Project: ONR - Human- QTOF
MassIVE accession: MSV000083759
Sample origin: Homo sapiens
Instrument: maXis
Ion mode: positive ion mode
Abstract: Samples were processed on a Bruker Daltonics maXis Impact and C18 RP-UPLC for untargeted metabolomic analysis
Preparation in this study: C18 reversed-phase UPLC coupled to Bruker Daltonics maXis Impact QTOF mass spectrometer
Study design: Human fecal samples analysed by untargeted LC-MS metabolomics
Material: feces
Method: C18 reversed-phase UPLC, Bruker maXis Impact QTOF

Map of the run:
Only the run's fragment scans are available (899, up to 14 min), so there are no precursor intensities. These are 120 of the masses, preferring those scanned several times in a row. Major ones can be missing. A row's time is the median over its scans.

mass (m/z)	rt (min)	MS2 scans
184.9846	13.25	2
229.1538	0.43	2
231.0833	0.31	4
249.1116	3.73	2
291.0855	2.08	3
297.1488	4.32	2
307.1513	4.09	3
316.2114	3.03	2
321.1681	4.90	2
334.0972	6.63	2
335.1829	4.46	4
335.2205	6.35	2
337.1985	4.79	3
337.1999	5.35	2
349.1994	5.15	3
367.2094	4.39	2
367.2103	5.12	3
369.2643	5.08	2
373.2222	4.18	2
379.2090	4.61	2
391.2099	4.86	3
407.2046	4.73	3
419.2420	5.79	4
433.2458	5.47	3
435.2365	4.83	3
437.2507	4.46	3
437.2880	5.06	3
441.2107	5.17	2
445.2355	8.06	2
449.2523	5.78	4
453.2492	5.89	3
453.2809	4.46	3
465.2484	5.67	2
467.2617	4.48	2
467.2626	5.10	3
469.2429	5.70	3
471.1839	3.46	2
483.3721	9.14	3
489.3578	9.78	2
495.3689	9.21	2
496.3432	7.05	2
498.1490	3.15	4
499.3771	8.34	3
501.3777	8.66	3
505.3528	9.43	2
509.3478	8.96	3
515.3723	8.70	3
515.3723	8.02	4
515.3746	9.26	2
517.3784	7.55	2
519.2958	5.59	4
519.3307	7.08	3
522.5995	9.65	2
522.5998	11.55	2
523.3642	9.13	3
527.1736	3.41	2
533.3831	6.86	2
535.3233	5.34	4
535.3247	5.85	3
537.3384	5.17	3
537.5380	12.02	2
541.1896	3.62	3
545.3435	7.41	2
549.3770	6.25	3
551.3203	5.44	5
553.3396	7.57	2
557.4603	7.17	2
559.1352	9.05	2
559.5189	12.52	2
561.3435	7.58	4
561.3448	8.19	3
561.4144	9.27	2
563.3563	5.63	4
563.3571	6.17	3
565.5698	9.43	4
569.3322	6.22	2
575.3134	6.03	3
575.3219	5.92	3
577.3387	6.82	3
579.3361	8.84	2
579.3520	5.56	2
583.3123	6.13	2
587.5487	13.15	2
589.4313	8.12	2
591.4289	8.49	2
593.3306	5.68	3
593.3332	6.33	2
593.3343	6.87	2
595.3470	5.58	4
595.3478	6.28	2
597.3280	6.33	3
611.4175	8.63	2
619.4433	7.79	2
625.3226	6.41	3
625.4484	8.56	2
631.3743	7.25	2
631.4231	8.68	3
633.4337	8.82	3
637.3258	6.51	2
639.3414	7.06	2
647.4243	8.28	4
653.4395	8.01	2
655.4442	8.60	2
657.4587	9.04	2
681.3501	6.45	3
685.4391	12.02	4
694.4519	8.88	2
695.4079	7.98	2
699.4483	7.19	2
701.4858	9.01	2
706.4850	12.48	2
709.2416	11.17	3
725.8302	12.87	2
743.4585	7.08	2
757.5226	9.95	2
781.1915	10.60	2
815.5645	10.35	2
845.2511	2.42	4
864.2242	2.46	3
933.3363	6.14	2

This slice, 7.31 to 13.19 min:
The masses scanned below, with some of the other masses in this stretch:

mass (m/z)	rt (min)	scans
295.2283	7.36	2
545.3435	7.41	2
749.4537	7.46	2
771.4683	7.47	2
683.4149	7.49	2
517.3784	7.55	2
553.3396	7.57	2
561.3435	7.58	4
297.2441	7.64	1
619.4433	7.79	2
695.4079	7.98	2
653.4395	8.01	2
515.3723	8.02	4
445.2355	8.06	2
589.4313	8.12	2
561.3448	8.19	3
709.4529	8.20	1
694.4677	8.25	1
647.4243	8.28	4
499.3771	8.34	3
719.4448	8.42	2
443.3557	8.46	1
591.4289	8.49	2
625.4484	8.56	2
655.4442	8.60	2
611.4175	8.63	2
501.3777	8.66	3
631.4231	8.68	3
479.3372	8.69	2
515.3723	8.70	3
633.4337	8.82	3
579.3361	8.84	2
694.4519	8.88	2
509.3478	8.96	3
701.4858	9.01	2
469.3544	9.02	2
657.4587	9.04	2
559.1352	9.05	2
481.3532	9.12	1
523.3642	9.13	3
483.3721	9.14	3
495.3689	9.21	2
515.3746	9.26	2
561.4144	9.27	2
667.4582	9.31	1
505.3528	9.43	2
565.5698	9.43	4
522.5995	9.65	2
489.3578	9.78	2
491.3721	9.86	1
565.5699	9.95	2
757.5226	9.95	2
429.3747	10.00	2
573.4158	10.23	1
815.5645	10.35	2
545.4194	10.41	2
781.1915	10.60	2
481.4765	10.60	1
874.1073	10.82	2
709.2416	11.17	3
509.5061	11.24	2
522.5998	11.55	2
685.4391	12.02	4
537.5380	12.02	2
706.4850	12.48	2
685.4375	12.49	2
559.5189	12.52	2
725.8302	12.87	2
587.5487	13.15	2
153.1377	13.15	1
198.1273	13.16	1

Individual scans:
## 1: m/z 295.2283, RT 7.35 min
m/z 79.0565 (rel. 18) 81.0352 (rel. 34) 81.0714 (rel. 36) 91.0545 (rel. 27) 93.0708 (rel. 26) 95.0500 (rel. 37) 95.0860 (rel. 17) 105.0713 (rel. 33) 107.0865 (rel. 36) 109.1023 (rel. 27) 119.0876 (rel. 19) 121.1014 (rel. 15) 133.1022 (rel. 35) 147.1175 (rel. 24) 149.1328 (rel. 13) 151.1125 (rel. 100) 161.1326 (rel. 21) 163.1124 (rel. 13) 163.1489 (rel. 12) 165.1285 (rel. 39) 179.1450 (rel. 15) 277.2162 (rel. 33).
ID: Tentatively the lipid FA 18:3;O (C18H30O3, [M+H]+). Confidence 0.51.
Peak formulas, by exact mass:
81.0352: C5H5O+
81.0714: C6H9+
91.0545: C7H7+
93.0708: C7H9+
95.0500: C6H7O+
95.0860: C7H11+
105.0713: C8H9+
107.0865: C8H11+
109.1023: C8H13+
119.0876: C9H11+
121.1014: C9H13+
133.1022: C10H13+
147.1175: C11H15+
149.1328: C11H17+
151.1125: C10H15O+
161.1326: C12H17+
163.1124: C11H15O+
163.1489: C12H19+
165.1285: C11H17O+
179.1450: C12H19O+
277.2162: C18H29O2+ (H2O lost)

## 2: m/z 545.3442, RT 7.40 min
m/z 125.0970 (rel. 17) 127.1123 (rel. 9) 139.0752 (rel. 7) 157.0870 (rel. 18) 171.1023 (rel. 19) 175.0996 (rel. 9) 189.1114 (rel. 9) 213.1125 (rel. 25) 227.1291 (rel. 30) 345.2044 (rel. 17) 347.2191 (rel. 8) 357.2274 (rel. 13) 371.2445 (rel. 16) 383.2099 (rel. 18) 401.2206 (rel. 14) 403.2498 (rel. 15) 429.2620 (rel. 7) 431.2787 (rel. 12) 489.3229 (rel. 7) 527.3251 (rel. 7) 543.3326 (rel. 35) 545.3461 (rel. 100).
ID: Ranked ion formulas (unconfirmed): C27H49N2O9+ 0.10.

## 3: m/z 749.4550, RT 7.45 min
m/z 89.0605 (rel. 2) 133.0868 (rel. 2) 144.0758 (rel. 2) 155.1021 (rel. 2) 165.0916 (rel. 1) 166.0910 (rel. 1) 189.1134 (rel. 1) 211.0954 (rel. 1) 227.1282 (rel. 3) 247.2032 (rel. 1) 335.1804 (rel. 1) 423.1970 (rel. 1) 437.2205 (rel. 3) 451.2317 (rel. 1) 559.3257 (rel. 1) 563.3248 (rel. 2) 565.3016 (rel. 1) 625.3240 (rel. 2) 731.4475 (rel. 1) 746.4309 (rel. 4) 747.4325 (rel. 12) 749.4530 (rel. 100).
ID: Tentative composition C41H65O12+. This scan alone may not settle the call.

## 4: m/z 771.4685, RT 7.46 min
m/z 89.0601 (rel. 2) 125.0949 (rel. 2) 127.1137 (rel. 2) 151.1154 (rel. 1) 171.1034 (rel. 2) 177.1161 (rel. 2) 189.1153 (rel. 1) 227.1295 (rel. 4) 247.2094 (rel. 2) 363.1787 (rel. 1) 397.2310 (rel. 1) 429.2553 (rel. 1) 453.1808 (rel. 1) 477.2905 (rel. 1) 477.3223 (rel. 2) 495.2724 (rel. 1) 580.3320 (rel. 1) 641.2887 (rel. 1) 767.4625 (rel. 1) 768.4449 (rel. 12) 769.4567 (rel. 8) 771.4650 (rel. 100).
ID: Fragments with one fitting formula: 127.1137 C8H15O+, 89.0601 C4H9O2+.

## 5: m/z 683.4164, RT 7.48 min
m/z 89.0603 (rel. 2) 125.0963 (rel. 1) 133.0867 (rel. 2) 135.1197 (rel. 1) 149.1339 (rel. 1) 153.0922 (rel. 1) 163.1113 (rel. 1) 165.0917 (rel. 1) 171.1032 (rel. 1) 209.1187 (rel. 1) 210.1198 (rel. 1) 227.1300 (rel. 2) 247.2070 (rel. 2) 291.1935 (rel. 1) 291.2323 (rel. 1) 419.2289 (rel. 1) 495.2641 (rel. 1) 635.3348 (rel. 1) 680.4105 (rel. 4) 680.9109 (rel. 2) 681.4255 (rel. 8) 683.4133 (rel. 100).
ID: Fragments with one fitting formula: 149.1339 C11H17+, 89.0603 C4H9O2+.

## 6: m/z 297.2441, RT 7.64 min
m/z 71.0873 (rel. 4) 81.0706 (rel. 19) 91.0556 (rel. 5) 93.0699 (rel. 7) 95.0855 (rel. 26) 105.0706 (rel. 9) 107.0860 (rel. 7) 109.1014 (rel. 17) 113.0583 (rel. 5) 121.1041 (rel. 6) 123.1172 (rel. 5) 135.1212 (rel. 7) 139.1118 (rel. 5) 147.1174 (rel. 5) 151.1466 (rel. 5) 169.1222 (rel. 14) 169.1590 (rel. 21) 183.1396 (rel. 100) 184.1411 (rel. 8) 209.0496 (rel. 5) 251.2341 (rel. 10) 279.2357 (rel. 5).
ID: Tentative composition C18H33O3+. Confidence 0.90.
Peak formulas, by exact mass:
71.0873: C5H11+
81.0706: C6H9+
91.0556: C7H7+
93.0699: C7H9+
95.0855: C7H11+
105.0706: C8H9+
107.0860: C8H11+
109.1014: C8H13+
113.0583: C6H9O2+
123.1172: C9H15+
139.1118: C9H15O+
147.1174: C11H15+
151.1466: C11H19+
169.1222: C10H17O2+
169.1590: C11H21O+
183.1396: C11H19O2+

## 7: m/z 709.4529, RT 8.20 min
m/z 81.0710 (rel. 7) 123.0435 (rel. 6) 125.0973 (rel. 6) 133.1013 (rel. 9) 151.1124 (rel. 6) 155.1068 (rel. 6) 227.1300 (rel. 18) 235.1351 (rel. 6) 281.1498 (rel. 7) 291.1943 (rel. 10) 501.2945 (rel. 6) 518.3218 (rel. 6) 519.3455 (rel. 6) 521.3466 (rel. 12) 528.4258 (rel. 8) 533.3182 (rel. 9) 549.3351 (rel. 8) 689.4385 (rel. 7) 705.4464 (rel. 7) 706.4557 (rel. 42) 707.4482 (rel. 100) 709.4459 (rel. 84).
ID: Fragments with one fitting formula: 81.0710 C6H9+.

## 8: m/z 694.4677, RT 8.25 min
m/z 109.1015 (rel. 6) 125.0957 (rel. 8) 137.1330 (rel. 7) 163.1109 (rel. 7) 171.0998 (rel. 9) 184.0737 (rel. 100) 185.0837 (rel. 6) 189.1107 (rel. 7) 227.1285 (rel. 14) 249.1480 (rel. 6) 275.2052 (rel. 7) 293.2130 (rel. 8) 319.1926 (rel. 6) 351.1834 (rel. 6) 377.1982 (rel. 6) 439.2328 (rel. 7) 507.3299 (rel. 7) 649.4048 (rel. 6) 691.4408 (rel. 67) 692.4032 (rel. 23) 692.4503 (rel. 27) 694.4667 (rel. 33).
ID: Tentatively the lipid PS 29:0 (C35H68NO10P, [M+H]+).

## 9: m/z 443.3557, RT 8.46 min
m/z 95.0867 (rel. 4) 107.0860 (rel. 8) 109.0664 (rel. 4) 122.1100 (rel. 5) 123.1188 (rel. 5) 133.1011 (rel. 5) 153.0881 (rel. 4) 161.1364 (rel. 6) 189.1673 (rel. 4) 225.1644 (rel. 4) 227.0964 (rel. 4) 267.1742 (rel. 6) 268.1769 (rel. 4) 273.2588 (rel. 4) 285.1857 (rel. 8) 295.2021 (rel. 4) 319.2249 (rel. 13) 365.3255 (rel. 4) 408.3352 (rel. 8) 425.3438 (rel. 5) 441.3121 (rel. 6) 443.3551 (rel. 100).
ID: Tentative composition C29H47O3+. This scan alone may not settle the call. Confidence 0.86.
Peak formulas, by exact mass:
95.0867: C7H11+
107.0860: C8H11+
109.0664: C7H9O+
123.1188: C9H15+
133.1011: C10H13+
225.1644: C17H21+
273.2588: C20H33+
285.1857: C19H25O2+
319.2249: C20H31O3+
425.3438: C29H45O2+ (H2O lost)
443.3551: C29H47O3+ (precursor)

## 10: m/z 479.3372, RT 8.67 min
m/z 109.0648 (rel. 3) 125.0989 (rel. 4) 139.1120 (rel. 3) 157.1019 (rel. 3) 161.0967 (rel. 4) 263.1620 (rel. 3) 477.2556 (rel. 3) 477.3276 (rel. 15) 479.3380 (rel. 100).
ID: Tentative composition C26H48NaO6+. This scan alone may not settle the call.

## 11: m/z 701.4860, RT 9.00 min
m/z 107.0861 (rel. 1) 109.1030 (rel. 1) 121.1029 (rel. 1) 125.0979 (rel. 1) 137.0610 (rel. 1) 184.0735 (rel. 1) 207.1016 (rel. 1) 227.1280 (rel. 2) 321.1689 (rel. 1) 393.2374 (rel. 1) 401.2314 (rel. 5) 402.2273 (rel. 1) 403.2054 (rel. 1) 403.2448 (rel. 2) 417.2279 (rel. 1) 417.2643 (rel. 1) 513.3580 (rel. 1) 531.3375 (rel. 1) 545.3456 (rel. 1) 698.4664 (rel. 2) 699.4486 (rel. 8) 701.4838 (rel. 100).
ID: Fragments with one fitting formula: 125.0979 C8H13O+, 121.1029 C9H13+, 109.1030 C8H13+.

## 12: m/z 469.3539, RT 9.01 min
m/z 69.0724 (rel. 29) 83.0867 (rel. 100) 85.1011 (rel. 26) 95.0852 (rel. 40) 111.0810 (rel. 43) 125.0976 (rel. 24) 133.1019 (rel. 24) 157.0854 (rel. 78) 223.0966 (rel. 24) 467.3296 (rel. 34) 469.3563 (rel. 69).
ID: Tentative composition C27H49O6+. This scan alone may not settle the call. Confidence 0.87.
Peak formulas, by exact mass:
83.0867: C6H11+
85.1011: C6H13+
95.0852: C7H11+
111.0810: C7H11O+
125.0976: C8H13O+
133.1019: C10H13+
157.0854: C8H13O3+
223.0966: C12H15O4+
469.3563: C27H49O6+ (precursor)

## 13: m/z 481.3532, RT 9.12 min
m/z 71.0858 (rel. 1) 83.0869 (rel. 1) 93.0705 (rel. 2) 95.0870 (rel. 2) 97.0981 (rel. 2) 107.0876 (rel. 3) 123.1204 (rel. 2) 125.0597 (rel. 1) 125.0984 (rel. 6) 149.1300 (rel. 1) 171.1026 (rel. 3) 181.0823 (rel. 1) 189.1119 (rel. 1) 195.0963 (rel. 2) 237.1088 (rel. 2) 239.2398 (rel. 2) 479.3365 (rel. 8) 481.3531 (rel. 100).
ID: Fragments with one fitting formula: 107.0876 C8H11+, 95.0870 C7H11+, 83.0869 C6H11+, 71.0858 C5H11+.

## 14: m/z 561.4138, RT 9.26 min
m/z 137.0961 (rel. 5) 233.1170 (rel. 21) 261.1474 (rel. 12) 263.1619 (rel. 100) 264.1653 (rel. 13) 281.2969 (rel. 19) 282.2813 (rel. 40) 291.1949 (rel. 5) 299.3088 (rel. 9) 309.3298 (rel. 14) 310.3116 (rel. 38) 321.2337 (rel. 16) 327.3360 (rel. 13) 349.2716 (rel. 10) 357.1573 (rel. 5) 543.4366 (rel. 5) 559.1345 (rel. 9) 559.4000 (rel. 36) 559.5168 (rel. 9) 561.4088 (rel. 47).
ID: Ranked ion formulas (unconfirmed): C29H57N2O8+ 0.12.

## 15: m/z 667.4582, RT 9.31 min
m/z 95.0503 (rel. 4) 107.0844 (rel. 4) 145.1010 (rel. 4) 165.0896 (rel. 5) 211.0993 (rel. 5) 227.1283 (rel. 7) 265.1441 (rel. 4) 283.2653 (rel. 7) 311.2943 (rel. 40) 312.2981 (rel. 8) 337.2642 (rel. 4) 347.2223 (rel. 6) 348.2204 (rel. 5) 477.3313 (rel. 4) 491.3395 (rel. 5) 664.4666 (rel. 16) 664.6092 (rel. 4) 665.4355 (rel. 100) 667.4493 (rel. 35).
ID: Ranked ion formulas (unconfirmed): C34H68O10P+ 0.21.

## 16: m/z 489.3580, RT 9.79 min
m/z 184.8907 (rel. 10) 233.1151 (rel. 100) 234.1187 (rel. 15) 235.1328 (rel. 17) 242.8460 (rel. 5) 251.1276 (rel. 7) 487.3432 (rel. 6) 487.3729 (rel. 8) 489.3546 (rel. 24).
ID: C28H50NaO5+; most likely C28H50O5 as [M+Na]+. No structure assigned. Confidence 0.85.

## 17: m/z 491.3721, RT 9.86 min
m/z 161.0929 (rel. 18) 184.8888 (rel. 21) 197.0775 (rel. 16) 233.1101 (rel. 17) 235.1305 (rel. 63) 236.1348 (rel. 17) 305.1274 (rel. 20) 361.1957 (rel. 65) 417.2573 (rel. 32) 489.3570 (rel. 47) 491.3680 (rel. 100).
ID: Tentative composition C30H51O5+. This scan alone may not settle the call. Some main peaks are unassigned, so the spectrum may be mixed.

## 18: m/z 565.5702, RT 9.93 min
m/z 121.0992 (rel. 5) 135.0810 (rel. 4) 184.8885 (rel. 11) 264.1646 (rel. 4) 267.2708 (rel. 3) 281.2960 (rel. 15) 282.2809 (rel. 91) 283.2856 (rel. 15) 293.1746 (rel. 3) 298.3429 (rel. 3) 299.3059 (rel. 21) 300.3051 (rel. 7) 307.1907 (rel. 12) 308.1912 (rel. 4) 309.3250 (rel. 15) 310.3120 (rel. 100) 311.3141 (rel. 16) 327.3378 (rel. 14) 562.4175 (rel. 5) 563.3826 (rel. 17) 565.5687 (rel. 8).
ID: Likely N-[2-(hexadecanoylamino)ethyl]octadecanamide, CCCCCCCCCCCCCCCCCC(=O)NCCNC(=O)CCCCCCCCCCCCCCC or a close isomer (C36H72N2O2, [M+H]+). Confidence 0.72.
Peak formulas, by exact mass:
121.0992: C4H13N2O2+
281.2960: C18H37N2+
282.2809: C18H36NO+
299.3059: C18H39N2O+
309.3250: C20H41N2+
310.3120: C20H40NO+
327.3378: C20H43N2O+
565.5687: C36H73N2O2+ (precursor)

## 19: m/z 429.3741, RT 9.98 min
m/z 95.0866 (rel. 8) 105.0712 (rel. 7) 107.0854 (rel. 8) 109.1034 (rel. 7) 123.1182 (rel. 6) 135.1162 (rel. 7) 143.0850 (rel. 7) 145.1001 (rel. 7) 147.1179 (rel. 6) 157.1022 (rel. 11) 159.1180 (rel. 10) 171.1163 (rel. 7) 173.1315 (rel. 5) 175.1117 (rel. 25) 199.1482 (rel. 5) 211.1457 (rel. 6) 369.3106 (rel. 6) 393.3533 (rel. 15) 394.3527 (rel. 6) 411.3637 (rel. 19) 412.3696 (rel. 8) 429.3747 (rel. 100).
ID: C29H49O2+; most likely C29H48O2 as [M+H]+. No structure assigned. Confidence 0.89. Likely class: Steroids and steroid derivatives.
Chance of each structure for C29H48O2 [M+H]+:
CCC(CCC(C)C1CCC2C3C(=O)C=C4CC(O)CCC4(C)C3CCC12C)C(C)C 0.12
Stigmastane-3,6-dione, CCC(CCC(C)C1CCC2C3CC(=O)C4CC(=O)CCC4(C)C3CCC12C)C(C)C 0.06
CCC(CCC(C)C1CCC2C3C(C=O)=C4CC(O)CCC4(C)C3CCC12C)C(C)C 0.04
not listed 0.78
Peak formulas, by exact mass:
95.0866: C7H11+
105.0712: C8H9+
107.0854: C8H11+
123.1182: C9H15+
135.1162: C10H15+
143.0850: C11H11+
145.1001: C11H13+
147.1179: C11H15+
157.1022: C12H13+
159.1180: C12H15+
171.1163: C13H15+
173.1315: C13H17+
175.1117: C12H15O+
199.1482: C15H19+
393.3533: C29H45+ (2 H2O lost)
411.3637: C29H47O+ (H2O lost)
429.3747: C29H49O2+ (precursor)

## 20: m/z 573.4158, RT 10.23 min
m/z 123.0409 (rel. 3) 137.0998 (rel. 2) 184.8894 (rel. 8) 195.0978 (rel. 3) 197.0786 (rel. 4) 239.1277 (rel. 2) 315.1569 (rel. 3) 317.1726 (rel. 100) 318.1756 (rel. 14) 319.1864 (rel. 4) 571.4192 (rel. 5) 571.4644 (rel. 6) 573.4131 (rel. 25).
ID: C33H58NaO6+; most likely C33H58O6 as [M+Na]+. No structure assigned. Confidence 0.89.
Peak formulas, by exact mass:
197.0786: C8H14NaO4+
317.1726: C17H26NaO4+
319.1864: C17H28NaO4+
573.4131: C33H58NaO6+ (precursor)

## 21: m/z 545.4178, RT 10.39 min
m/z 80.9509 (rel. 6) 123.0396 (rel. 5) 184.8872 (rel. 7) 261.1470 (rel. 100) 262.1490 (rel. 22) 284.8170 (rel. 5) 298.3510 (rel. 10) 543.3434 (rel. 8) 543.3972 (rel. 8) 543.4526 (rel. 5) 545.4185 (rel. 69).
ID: Tentative composition C32H58NaO5+. This scan alone may not settle the call. Confidence 0.78.

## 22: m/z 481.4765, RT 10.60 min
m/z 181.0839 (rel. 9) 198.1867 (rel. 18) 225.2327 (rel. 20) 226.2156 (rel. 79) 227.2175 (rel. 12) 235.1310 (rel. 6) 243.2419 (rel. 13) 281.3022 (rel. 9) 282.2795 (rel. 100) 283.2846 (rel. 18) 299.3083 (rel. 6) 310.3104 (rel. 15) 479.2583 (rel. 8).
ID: C30H61N2O2+; most likely C30H60N2O2 as [M+H]+. No structure assigned. Confidence 0.97.
Chance of each structure for C30H60N2O2 [M+H]+:
CCCCCCCCCCCCCCCC(=O)NCCNC(=O)CCCCCCCCCCC (in silico) 0.18
not listed 0.82
Peak formulas, by exact mass:
198.1867: C12H24NO+
225.2327: C14H29N2+
226.2156: C14H28NO+
243.2419: C14H31N2O+
282.2795: C18H36NO+
299.3083: C18H39N2O+
310.3104: C20H40NO+

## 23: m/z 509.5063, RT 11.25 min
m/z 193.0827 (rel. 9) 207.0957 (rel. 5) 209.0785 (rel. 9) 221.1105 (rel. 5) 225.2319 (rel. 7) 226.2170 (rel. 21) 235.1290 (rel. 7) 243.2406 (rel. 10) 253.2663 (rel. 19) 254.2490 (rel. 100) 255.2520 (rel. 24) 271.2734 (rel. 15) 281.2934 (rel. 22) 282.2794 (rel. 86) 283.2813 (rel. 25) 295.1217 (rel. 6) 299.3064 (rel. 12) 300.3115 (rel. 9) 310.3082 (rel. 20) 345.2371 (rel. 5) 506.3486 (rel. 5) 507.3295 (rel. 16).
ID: C32H65N2O2+; most likely C32H64N2O2 as [M+H]+. No structure assigned. Confidence 0.93. Likely class: Fatty Acyls.
Chance of each structure for C32H64N2O2 [M+H]+:
N-[2-(tetradecanoylamino)ethyl]hexadecanamide, CCCCCCCCCCCCCCCC(=O)NCCNC(=O)CCCCCCCCCCCCC 0.50
not listed 0.50
Peak formulas, by exact mass:
225.2319: C14H29N2+
226.2170: C14H28NO+
253.2663: C16H33N2+
254.2490: C16H32NO+
271.2734: C16H35N2O+
281.2934: C18H37N2+
282.2794: C18H36NO+
299.3064: C18H39N2O+
310.3082: C20H40NO+

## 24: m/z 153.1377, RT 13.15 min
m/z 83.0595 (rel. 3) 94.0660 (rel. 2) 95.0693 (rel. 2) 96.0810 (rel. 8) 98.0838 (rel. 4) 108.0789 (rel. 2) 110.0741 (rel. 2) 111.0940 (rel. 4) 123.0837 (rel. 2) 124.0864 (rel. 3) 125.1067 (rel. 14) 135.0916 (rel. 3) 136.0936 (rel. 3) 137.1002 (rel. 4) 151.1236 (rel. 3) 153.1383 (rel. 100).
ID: Composition C9H17N2+; not identified further. Confidence 0.92. Likely class: Azepanes.
Peak formulas, by exact mass:
83.0595: C4H7N2+ (C5H10 lost)
94.0660: C6H8N+ (C3H9N lost)
96.0810: C6H10N+ (C3H7N lost)
125.1067: C7H13N2+ (C2H4 lost)
153.1383: C9H17N2+ (precursor)

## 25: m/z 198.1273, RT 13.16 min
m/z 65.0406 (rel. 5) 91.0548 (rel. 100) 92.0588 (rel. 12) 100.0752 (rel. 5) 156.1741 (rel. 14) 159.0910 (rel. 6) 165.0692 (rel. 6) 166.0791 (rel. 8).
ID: Composition C14H16N+; not identified further. Confidence 1.00.
Peak formulas, by exact mass:
65.0406: C5H5+
91.0548: C7H7+

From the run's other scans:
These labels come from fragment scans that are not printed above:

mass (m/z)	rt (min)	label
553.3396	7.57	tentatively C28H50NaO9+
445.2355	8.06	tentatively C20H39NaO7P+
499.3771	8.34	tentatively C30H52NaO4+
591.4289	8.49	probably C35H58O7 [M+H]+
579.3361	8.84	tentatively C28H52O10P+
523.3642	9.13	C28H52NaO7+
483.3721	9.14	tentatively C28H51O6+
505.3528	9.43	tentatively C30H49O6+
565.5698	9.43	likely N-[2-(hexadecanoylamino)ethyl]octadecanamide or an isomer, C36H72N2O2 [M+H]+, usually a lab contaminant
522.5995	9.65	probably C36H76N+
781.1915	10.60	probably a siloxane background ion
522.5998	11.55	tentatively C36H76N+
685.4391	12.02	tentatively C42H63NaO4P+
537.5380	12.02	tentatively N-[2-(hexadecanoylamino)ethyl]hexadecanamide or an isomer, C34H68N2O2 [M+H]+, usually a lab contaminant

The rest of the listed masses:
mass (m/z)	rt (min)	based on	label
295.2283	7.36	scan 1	tentatively FA 18:3;O, C18H30O3 [M+H]+
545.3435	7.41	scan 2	unassigned
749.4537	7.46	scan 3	tentatively C41H65O12+, in a PEG-type series, so probably a contaminant
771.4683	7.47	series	probably an ethoxylated polymer, in a series with steps of C2H4O
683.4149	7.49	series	probably an ethoxylated polymer, in a series with steps of C2H4O
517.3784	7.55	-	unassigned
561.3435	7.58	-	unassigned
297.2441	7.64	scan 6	tentatively C18H33O3+
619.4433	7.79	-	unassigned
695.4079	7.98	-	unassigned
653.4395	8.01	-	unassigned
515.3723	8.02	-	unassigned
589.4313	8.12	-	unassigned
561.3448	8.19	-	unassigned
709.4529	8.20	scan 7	unassigned
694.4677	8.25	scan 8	tentatively PS 29:0, C35H68NO10P [M+H]+
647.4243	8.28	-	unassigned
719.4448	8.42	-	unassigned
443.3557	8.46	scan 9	tentatively C29H47O3+
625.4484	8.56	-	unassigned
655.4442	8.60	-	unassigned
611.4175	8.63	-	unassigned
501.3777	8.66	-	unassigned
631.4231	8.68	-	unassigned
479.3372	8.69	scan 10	tentatively C26H48NaO6+
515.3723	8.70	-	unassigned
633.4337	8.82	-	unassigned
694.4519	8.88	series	probably an ethoxylated polymer, in a series with steps of C2H4O
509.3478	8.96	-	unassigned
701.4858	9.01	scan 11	unassigned
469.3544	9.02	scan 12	tentatively C27H49O6+
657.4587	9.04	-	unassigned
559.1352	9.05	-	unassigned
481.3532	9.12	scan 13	unassigned
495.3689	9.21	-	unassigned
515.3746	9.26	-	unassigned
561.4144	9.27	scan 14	unassigned
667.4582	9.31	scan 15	unassigned
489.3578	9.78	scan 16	probably C28H50O5 [M+Na]+
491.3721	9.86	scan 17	tentatively C30H51O5+ (the spectrum may be mixed)
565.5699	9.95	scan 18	likely N-[2-(hexadecanoylamino)ethyl]octadecanamide or an isomer, C36H72N2O2 [M+H]+, usually a lab contaminant
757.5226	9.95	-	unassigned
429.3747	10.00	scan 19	probably C29H48O2 [M+H]+
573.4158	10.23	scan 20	probably C33H58O6 [M+Na]+
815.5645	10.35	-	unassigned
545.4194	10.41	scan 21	tentatively C32H58NaO5+
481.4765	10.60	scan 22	probably C30H60N2O2 [M+H]+
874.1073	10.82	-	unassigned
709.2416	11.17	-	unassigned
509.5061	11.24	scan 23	probably C32H64N2O2 [M+H]+
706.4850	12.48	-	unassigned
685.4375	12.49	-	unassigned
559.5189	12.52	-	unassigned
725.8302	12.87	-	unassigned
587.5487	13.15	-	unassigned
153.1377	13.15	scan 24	C9H17N2+
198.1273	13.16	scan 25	C14H16N+